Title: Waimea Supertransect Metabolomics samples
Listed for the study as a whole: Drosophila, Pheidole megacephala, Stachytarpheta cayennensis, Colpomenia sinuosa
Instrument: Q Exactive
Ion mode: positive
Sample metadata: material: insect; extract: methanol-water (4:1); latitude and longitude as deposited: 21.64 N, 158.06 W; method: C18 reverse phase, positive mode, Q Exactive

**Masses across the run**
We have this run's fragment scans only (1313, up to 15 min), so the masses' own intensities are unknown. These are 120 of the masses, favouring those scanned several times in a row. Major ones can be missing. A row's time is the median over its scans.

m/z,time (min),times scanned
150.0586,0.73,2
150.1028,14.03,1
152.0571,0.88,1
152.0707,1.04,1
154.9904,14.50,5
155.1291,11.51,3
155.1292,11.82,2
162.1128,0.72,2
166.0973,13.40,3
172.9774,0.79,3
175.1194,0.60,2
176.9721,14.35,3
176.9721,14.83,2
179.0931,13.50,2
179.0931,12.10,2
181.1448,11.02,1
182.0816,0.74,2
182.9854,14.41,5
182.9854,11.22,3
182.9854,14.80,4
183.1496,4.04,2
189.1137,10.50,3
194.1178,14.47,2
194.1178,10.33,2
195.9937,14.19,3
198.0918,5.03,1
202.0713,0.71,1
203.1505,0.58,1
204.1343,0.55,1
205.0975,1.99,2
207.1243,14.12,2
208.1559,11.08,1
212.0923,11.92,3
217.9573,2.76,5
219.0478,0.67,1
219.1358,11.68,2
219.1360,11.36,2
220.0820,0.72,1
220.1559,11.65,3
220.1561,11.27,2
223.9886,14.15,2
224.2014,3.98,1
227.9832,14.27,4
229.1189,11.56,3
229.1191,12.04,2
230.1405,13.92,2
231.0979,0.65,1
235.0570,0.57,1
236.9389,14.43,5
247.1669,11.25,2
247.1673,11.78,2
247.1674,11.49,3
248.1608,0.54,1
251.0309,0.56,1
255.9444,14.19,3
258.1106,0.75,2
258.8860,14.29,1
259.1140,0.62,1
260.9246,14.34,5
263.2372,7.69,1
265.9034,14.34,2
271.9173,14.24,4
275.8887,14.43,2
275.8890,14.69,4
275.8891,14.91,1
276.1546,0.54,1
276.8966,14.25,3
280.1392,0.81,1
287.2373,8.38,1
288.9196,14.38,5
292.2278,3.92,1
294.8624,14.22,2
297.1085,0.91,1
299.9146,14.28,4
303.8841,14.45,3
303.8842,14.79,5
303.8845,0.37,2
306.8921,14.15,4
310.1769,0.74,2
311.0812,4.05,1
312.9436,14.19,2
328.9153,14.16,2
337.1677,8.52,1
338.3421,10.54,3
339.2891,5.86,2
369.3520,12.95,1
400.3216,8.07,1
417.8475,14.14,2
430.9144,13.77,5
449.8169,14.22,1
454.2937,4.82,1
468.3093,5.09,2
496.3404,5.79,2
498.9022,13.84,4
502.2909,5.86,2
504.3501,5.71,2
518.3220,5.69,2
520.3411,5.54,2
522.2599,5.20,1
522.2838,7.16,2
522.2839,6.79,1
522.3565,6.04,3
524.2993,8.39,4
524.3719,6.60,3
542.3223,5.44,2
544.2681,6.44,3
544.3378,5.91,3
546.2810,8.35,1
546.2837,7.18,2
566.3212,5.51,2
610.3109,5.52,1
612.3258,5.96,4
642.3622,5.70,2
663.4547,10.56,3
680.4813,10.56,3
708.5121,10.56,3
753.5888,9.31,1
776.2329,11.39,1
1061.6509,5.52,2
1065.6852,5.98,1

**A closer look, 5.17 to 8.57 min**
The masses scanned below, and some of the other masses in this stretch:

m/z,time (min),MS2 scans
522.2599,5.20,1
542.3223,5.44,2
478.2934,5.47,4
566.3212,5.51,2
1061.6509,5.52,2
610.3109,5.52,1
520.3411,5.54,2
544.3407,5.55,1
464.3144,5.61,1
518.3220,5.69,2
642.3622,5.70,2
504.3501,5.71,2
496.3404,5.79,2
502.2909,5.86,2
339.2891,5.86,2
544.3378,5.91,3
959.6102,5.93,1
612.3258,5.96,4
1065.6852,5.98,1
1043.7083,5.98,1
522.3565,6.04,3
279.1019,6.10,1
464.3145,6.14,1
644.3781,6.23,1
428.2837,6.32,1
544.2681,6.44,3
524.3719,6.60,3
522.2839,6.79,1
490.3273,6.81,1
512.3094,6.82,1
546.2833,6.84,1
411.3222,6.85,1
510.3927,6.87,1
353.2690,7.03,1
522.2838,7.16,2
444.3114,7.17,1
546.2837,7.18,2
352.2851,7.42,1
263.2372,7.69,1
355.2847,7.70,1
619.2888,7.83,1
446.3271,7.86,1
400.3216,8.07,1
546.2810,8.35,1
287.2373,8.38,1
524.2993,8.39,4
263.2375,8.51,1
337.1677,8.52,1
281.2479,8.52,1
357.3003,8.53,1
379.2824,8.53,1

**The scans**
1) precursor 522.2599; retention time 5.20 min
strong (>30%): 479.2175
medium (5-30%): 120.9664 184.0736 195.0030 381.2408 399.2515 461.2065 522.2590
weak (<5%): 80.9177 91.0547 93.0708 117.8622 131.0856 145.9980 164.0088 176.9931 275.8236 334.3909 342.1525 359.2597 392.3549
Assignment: The ion is C25H42NNaO7P+. Confidence 0.97. Likely class: Glycerophospholipids.
Assigned peaks:
  m/z 145.9980 C2H6NNaO3P+
  m/z 176.9931 C3H7NaO5P+
  m/z 195.0030 C3H9NaO6P+
  m/z 381.2408 C23H34NaO3+
  m/z 479.2175 C23H37NaO7P+ (loss of C2H5N)
  m/z 522.2590 C25H42NNaO7P+ (precursor)

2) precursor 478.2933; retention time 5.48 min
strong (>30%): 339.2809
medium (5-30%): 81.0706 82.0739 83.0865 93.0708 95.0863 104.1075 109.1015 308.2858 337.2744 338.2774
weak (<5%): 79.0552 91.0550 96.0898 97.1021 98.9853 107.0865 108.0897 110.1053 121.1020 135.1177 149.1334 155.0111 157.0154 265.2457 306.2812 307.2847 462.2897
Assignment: Tentative composition C23H45NO7P+.

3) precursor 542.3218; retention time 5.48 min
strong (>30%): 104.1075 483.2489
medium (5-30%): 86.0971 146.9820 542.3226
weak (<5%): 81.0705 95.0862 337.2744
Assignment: The ion is C26H50NNaO7P+. Confidence 0.99. Likely class: Glycerophospholipids.
Assigned peaks:
  m/z 86.0971 C5H12N+
  m/z 104.1075 C5H14NO+
  m/z 146.9820 C2H5NaO4P+
  m/z 337.2744 C21H37O3+
  m/z 483.2489 C23H41NaO7P+ (loss of C3H9N)
  m/z 542.3226 C26H50NNaO7P+ (precursor)

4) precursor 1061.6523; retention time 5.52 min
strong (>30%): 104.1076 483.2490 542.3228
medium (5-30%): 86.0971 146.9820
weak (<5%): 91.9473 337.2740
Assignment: The ion is C52H100N2NaO14P2+. Confidence 0.91. Likely class: Glycerophospholipids.
Assigned peaks:
  m/z 86.0971 C5H12N+
  m/z 104.1076 C5H14NO+
  m/z 146.9820 C2H5NaO4P+

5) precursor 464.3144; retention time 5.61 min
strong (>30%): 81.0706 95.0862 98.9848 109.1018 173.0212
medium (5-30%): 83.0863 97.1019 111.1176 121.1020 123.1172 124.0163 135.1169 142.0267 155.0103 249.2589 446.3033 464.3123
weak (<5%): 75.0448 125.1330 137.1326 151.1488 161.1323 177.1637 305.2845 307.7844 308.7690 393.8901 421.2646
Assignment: The ion is C23H47NO6P+. Confidence 1.00. Likely class: Glycerophospholipids.
Assigned peaks:
  m/z 75.0448 C3H7O2+
  m/z 81.0706 C6H9+
  m/z 83.0863 C6H11+
  m/z 95.0862 C7H11+
  m/z 97.1019 C7H13+
  m/z 98.9848 H4O4P+
  m/z 109.1018 C8H13+
  m/z 111.1176 C8H15+
  m/z 121.1020 C9H13+
  m/z 123.1172 C9H15+
  m/z 124.0163 C2H7NO3P+
  m/z 135.1169 C10H15+
  m/z 142.0267 C2H9NO4P+
  m/z 155.0103 C3H8O5P+
  m/z 173.0212 C3H10O6P+
  m/z 249.2589 C18H33+
  m/z 305.2845 C21H37O+
  m/z 464.3123 C23H47NO6P+ (precursor)

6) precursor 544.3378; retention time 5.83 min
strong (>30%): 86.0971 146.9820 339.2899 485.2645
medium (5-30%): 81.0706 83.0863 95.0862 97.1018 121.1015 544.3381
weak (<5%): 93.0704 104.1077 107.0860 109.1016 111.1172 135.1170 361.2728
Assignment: The ion is C26H52NNaO7P+. Confidence 0.99. Likely class: Glycerophospholipids.
Assigned peaks:
  m/z 81.0706 C6H9+
  m/z 83.0863 C6H11+
  m/z 86.0971 C5H12N+
  m/z 95.0862 C7H11+
  m/z 97.1018 C7H13+
  m/z 109.1016 C8H13+
  m/z 121.1015 C9H13+
  m/z 135.1170 C10H15+
  m/z 146.9820 C2H5NaO4P+
  m/z 339.2899 C21H39O3+
  m/z 485.2645 C23H43NaO7P+ (loss of C3H9N)
  m/z 544.3381 C26H52NNaO7P+ (precursor)

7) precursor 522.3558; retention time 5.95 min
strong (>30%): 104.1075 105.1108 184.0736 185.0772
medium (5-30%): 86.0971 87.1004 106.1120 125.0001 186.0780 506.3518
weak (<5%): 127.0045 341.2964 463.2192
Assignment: LPC 18:1, C26H52NO7P, [M+H]+; lysophosphatidylcholine by its class-specific fragments.
Assigned peaks:
  m/z 86.0971 C5H12N+
  m/z 104.1075 C5H14NO+
  m/z 125.0001 C2H6O4P+
  m/z 184.0736 C5H15NO4P+

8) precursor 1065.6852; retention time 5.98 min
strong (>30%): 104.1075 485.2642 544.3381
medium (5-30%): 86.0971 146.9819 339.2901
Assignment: Elutes with scan 7, and the two masses fit one molecule, C26H52NO7P, as [M+H]+ there and [2M+Na]+ here. So this ion is probably C52H104N2NaO14P2+.
Assigned peaks:
  m/z 86.0971 C5H12N+
  m/z 104.1075 C5H14NO+
  m/z 146.9819 C2H5NaO4P+
  m/z 339.2901 C21H39O3+

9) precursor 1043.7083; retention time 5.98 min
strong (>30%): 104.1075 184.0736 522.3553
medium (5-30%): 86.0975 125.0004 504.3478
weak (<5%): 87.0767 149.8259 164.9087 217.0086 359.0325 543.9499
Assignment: Comes out with scan 7, and the two masses fit one molecule, C26H52NO7P, as [M+H]+ there and [2M+H]+ here. So this ion is probably C52H105N2O14P2+.
Assigned peaks:
  m/z 86.0975 C5H12N+
  m/z 104.1075 C5H14NO+
  m/z 125.0004 C2H6O4P+
  m/z 184.0736 C5H15NO4P+

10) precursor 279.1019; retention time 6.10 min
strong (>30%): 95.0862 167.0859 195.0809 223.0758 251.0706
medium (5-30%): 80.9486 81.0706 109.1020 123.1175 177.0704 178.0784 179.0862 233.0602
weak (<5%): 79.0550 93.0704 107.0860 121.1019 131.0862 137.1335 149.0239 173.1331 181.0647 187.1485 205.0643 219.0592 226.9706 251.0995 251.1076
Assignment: The ion is C18H15O3+. Confidence 0.99.
Assigned peaks:
  m/z 81.0706 C6H9+
  m/z 167.0859 C13H11+
  m/z 177.0704 C14H9+
  m/z 179.0862 C14H11+
  m/z 195.0809 C14H11O+ (loss of C4H4O2)
  m/z 223.0758 C15H11O2+ (loss of C3H4O)
  m/z 233.0602 C16H9O2+ (loss of C2H6O)
  m/z 251.0706 C16H11O3+ (loss of C2H4)

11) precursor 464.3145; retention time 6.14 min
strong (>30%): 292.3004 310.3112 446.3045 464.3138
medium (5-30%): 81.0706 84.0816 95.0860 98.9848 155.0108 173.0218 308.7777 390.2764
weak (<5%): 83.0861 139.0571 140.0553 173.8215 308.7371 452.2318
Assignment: Tentative: LPE O-18:2 (C23H46NO6P, [M+H]+).
Assigned peaks:
  m/z 81.0706 C6H9+
  m/z 83.0861 C6H11+
  m/z 84.0816 C5H10N+
  m/z 95.0860 C7H11+
  m/z 98.9848 H4O4P+
  m/z 155.0108 C3H8O5P+
  m/z 292.3004 C20H38N+
  m/z 310.3112 C20H40NO+
  m/z 464.3138 C23H47NO6P+ (precursor)

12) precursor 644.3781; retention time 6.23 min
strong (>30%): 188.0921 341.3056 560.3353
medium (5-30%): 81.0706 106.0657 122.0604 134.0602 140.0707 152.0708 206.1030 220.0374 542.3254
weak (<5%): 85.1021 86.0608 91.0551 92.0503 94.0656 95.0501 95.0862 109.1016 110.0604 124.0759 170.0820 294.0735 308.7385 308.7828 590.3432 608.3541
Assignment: Ion C29H59NO12P+, likely [M+H]+ of C29H58NO12P; structure open. Confidence 0.91. Likely class: Glycerophospholipids.
Assigned peaks:
  m/z 81.0706 C6H9+
  m/z 92.0503 C6H6N+
  m/z 106.0657 C7H8N+
  m/z 122.0604 C7H8NO+
  m/z 134.0602 C8H8NO+
  m/z 140.0707 C7H10NO2+
  m/z 152.0708 C8H10NO2+
  m/z 170.0820 C8H12NO3+
  m/z 188.0921 C8H14NO4+
  m/z 206.1030 C8H16NO5+
  m/z 220.0374 C7H11NO5P+
  m/z 341.3056 C21H41O3+
  m/z 542.3254 C28H49NO7P+
Candidates for C29H58NO12P [M+H]+, with the chance of each:
  CCCCCCCCCCCCCCCCCC(=O)OCC(O)COP(=O)(O)OCCNCC1(O)OCC(O)C(O)C1O (0.32)
  CCCCCCCCCCCCCCCCCC(=O)OC(CO)COP(=O)(O)OCCNCC1(O)OCC(O)C(O)C1O (0.17)
  something else (0.51)

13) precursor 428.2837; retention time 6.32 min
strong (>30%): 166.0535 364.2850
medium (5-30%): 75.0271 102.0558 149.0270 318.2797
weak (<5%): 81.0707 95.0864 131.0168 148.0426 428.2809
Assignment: Ion C23H42NO4S+, likely [M+H]+ of C23H41NO4S; structure open. Confidence 0.98. Likely class: Carboxylic acids and derivatives.
Assigned peaks:
  m/z 75.0271 C3H7S+
  m/z 102.0558 C4H8NO2+
  m/z 149.0270 C5H9O3S+
  m/z 166.0535 C5H12NO3S+
  m/z 318.2797 C21H36NO+
  m/z 364.2850 C22H38NO3+ (loss of CH4OS)
  m/z 428.2809 C23H42NO4S+ (precursor)

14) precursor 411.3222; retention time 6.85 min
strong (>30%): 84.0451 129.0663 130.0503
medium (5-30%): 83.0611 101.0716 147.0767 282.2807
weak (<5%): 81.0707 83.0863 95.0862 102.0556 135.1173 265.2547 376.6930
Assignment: Ion C23H43N2O4+, likely [M+H]+ of C23H42N2O4; structure open. Confidence 0.99.
Assigned peaks:
  m/z 81.0707 C6H9+
  m/z 83.0611 C4H7N2+
  m/z 84.0451 C4H6NO+
  m/z 101.0716 C4H9N2O+
  m/z 129.0663 C5H9N2O2+
  m/z 130.0503 C5H8NO3+
  m/z 147.0767 C5H11N2O3+
  m/z 265.2547 C18H33O+
  m/z 282.2807 C18H36NO+

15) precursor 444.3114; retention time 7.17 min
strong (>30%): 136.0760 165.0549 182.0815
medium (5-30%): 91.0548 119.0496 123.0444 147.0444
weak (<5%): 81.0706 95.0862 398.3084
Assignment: [M+H]+ of FA 18:2 amide of tyrosine, C27H41NO4; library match, given at the level the spectrum supports. Double-bond position and branching are not determined.
Assigned peaks:
  m/z 81.0706 C6H9+
  m/z 91.0548 C7H7+
  m/z 95.0862 C7H11+
  m/z 119.0496 C8H7O+
  m/z 123.0444 C7H7O2+
  m/z 136.0760 C8H10NO+
  m/z 147.0444 C9H7O2+
  m/z 165.0549 C9H9O3+
  m/z 182.0815 C9H12NO3+

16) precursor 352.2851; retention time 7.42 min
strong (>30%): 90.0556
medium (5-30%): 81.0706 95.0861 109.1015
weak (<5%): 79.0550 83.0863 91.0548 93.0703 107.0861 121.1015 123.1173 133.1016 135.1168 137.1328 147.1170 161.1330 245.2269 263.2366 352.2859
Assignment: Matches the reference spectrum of FA 18:2 amide of alanine: C21H37NO3, ion [M+H]+. Belongs to N-acyl amide.
Assigned peaks:
  m/z 79.0550 C6H7+
  m/z 81.0706 C6H9+
  m/z 83.0863 C6H11+
  m/z 90.0556 C3H8NO2+
  m/z 91.0548 C7H7+
  m/z 93.0703 C7H9+
  m/z 95.0861 C7H11+
  m/z 107.0861 C8H11+
  m/z 109.1015 C8H13+
  m/z 121.1015 C9H13+
  m/z 123.1173 C9H15+
  m/z 133.1016 C10H13+
  m/z 135.1168 C10H15+
  m/z 137.1328 C10H17+
  m/z 147.1170 C11H15+
  m/z 161.1330 C12H17+
  m/z 245.2269 C18H29+
  m/z 352.2859 C21H38NO3+ (precursor)

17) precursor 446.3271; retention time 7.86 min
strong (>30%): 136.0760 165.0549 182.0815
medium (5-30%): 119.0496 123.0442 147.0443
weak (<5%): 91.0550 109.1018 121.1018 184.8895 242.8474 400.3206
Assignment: The ion is C27H44NO4+. Confidence 1.00. Likely class: Carboxylic acids and derivatives.
Assigned peaks:
  m/z 91.0550 C7H7+
  m/z 119.0496 C8H7O+
  m/z 123.0442 C7H7O2+
  m/z 136.0760 C8H10NO+
  m/z 147.0443 C9H7O2+
  m/z 165.0549 C9H9O3+
  m/z 182.0815 C9H12NO3+

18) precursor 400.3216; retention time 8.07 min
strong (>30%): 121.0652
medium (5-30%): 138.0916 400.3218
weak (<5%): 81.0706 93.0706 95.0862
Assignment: Lipid FA 18:2 amide of tyramine (C26H41NO2, [M+H]+), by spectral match. The isomer *NCc1cccc(OC)c1 with * = one 18:2 acyl chain fits about as well.
Assigned peaks:
  m/z 81.0706 C6H9+
  m/z 93.0706 C7H9+
  m/z 95.0862 C7H11+
  m/z 121.0652 C8H9O+
  m/z 138.0916 C8H12NO+
  m/z 400.3218 C26H42NO2+ (precursor)

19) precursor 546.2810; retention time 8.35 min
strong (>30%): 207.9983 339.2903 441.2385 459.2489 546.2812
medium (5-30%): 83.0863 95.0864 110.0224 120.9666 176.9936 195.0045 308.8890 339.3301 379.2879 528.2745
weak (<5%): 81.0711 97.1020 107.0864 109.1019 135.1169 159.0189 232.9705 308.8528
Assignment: Lipid LPS 18:1 (C24H46NO9P, [M+Na]+); chains and positions are not fixed. Confidence 0.96.
Assigned peaks:
  m/z 81.0711 C6H9+
  m/z 83.0863 C6H11+
  m/z 95.0864 C7H11+
  m/z 97.1020 C7H13+
  m/z 107.0864 C8H11+
  m/z 109.1019 C8H13+
  m/z 110.0224 C3H5NNaO2+
  m/z 135.1169 C10H15+
  m/z 176.9936 C3H7NaO5P+
  m/z 195.0045 C3H9NaO6P+
  m/z 207.9983 C3H8NNaO6P+
  m/z 339.2903 C21H39O3+
  m/z 441.2385 C21H39NaO6P+
  m/z 459.2489 C21H41NaO7P+ (loss of C3H5NO2)
  m/z 546.2812 C24H46NNaO9P+ (precursor)

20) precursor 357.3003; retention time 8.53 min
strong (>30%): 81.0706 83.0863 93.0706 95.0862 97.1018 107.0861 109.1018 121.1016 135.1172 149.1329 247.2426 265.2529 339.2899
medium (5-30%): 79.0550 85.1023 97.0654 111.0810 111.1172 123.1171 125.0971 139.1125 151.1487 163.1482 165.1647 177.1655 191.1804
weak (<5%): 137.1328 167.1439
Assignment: C21H40O4, seen as [M+H]+: MG 18:1.
Assigned peaks:
  m/z 79.0550 C6H7+
  m/z 81.0706 C6H9+
  m/z 83.0863 C6H11+
  m/z 85.1023 C6H13+
  m/z 93.0706 C7H9+
  m/z 95.0862 C7H11+
  m/z 97.0654 C6H9O+
  m/z 97.1018 C7H13+
  m/z 107.0861 C8H11+
  m/z 109.1018 C8H13+
  m/z 111.0810 C7H11O+
  m/z 111.1172 C8H15+
  m/z 121.1016 C9H13+
  m/z 123.1171 C9H15+
  m/z 125.0971 C8H13O+
  m/z 135.1172 C10H15+
  m/z 137.1328 C10H17+
  m/z 139.1125 C9H15O+
  m/z 149.1329 C11H17+
  m/z 151.1487 C11H19+
  m/z 163.1482 C12H19+
  m/z 165.1647 C12H21+
  m/z 191.1804 C14H23+
  m/z 247.2426 C18H31+
  m/z 265.2529 C18H33O+ (loss of C3H8O3)
  m/z 339.2899 C21H39O3+ (loss of H2O)

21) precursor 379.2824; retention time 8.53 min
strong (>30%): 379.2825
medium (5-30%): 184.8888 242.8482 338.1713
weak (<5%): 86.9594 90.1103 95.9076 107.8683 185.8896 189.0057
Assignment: Appears at about the same time as scan 20, and the two masses fit one molecule, C21H40O4, as [M+H]+ there and [M+Na]+ here. That would make the ion C21H40NaO4+.

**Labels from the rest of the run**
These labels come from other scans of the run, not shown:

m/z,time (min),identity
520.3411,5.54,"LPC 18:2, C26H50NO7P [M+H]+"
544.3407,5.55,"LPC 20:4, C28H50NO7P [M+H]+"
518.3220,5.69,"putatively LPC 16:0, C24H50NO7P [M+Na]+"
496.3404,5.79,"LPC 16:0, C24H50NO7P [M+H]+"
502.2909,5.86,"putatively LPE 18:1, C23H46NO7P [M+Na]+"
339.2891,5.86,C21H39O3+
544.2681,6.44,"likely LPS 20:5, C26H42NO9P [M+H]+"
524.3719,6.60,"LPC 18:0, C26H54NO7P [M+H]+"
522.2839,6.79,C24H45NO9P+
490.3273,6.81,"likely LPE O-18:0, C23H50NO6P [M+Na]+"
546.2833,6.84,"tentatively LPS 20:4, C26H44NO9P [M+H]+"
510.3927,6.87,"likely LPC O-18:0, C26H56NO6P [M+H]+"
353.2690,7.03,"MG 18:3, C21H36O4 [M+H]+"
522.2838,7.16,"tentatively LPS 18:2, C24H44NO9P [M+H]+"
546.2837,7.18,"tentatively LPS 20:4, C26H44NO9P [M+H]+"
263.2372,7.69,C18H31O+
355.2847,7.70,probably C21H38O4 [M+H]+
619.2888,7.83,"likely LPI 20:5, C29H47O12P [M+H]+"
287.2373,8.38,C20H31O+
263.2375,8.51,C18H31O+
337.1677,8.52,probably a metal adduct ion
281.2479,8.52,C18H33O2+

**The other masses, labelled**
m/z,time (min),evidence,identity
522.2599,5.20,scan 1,C25H42NNaO7P+
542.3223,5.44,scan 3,C26H50NNaO7P+
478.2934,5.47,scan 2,tentatively C23H45NO7P+
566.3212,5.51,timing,probably [M+Na]+ of the molecule that gives 544.3407 (LPC 20:4)
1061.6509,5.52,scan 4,C52H100N2NaO14P2+
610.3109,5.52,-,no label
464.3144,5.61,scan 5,C23H47NO6P+
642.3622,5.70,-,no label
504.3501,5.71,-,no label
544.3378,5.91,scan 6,C26H52NNaO7P+
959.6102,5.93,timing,probably [2M+H]+ of the molecule that gives 502.2909 (putatively LPE 18:1)
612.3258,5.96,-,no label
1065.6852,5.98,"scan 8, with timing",probably [2M+Na]+ of the molecule that gives 522.3565 (LPC 18:1)
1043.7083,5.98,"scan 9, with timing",probably [2M+H]+ of the molecule that gives 522.3565 (LPC 18:1)
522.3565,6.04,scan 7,"LPC 18:1, C26H52NO7P [M+H]+"
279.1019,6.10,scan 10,C18H15O3+
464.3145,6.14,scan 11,"tentatively LPE O-18:2 or an isomer, C23H46NO6P [M+H]+"
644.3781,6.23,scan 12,probably C29H58NO12P [M+H]+
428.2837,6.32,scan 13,probably C23H41NO4S [M+H]+
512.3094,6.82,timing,probably [M+2Na-H]+ of the molecule that gives 490.3273 (likely LPE O-18:0)
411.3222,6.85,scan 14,probably C23H42N2O4 [M+H]+
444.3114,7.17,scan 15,"putatively FA 18:2 amide of tyrosine, C27H41NO4 [M+H]+"
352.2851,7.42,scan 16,"putatively FA 18:2 amide of alanine, C21H37NO3 [M+H]+"
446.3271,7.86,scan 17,C27H44NO4+
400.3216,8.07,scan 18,"putatively FA 18:2 amide of tyramine or an isomer, C26H41NO2 [M+H]+"
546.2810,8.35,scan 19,"LPS 18:1, C24H46NO9P [M+Na]+"
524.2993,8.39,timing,probably [M+H]+ of the molecule that gives 546.2810 (LPS 18:1)
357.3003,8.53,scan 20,"putatively MG 18:1, C21H40O4 [M+H]+"
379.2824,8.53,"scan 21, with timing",probably [M+Na]+ of the molecule that gives 357.3003 (putatively MG 18:1)

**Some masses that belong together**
- At 5.55 min, 2 masses probably come from one molecule, LPC 20:4 (C28H50NO7P): 544.3407 [M+H]+ and 566.3212 [M+Na]+.
- At 5.86 min, 2 masses probably come from one molecule, putatively LPE 18:1 (C23H46NO7P): 502.2909 [M+Na]+ and 959.6102 [2M+H]+.
- At 6.04 min, 3 masses probably come from one molecule, LPC 18:1 (C26H52NO7P): 522.3565 [M+H]+, 1043.7083 [2M+H]+ and 1065.6852 [2M+Na]+.
- At 6.81 min, 2 masses probably come from one molecule, likely LPE O-18:0 (C23H50NO6P): 490.3273 [M+Na]+ and 512.3094 [M+2Na-H]+.
- At 8.35 min, 2 masses probably come from one molecule, LPS 18:1 (C24H46NO9P): 546.2810 [M+Na]+ and 524.2993 [M+H]+.
- At 8.53 min, 2 masses probably come from one molecule, putatively MG 18:1 (C21H40O4): 357.3003 [M+H]+ and 379.2824 [M+Na]+.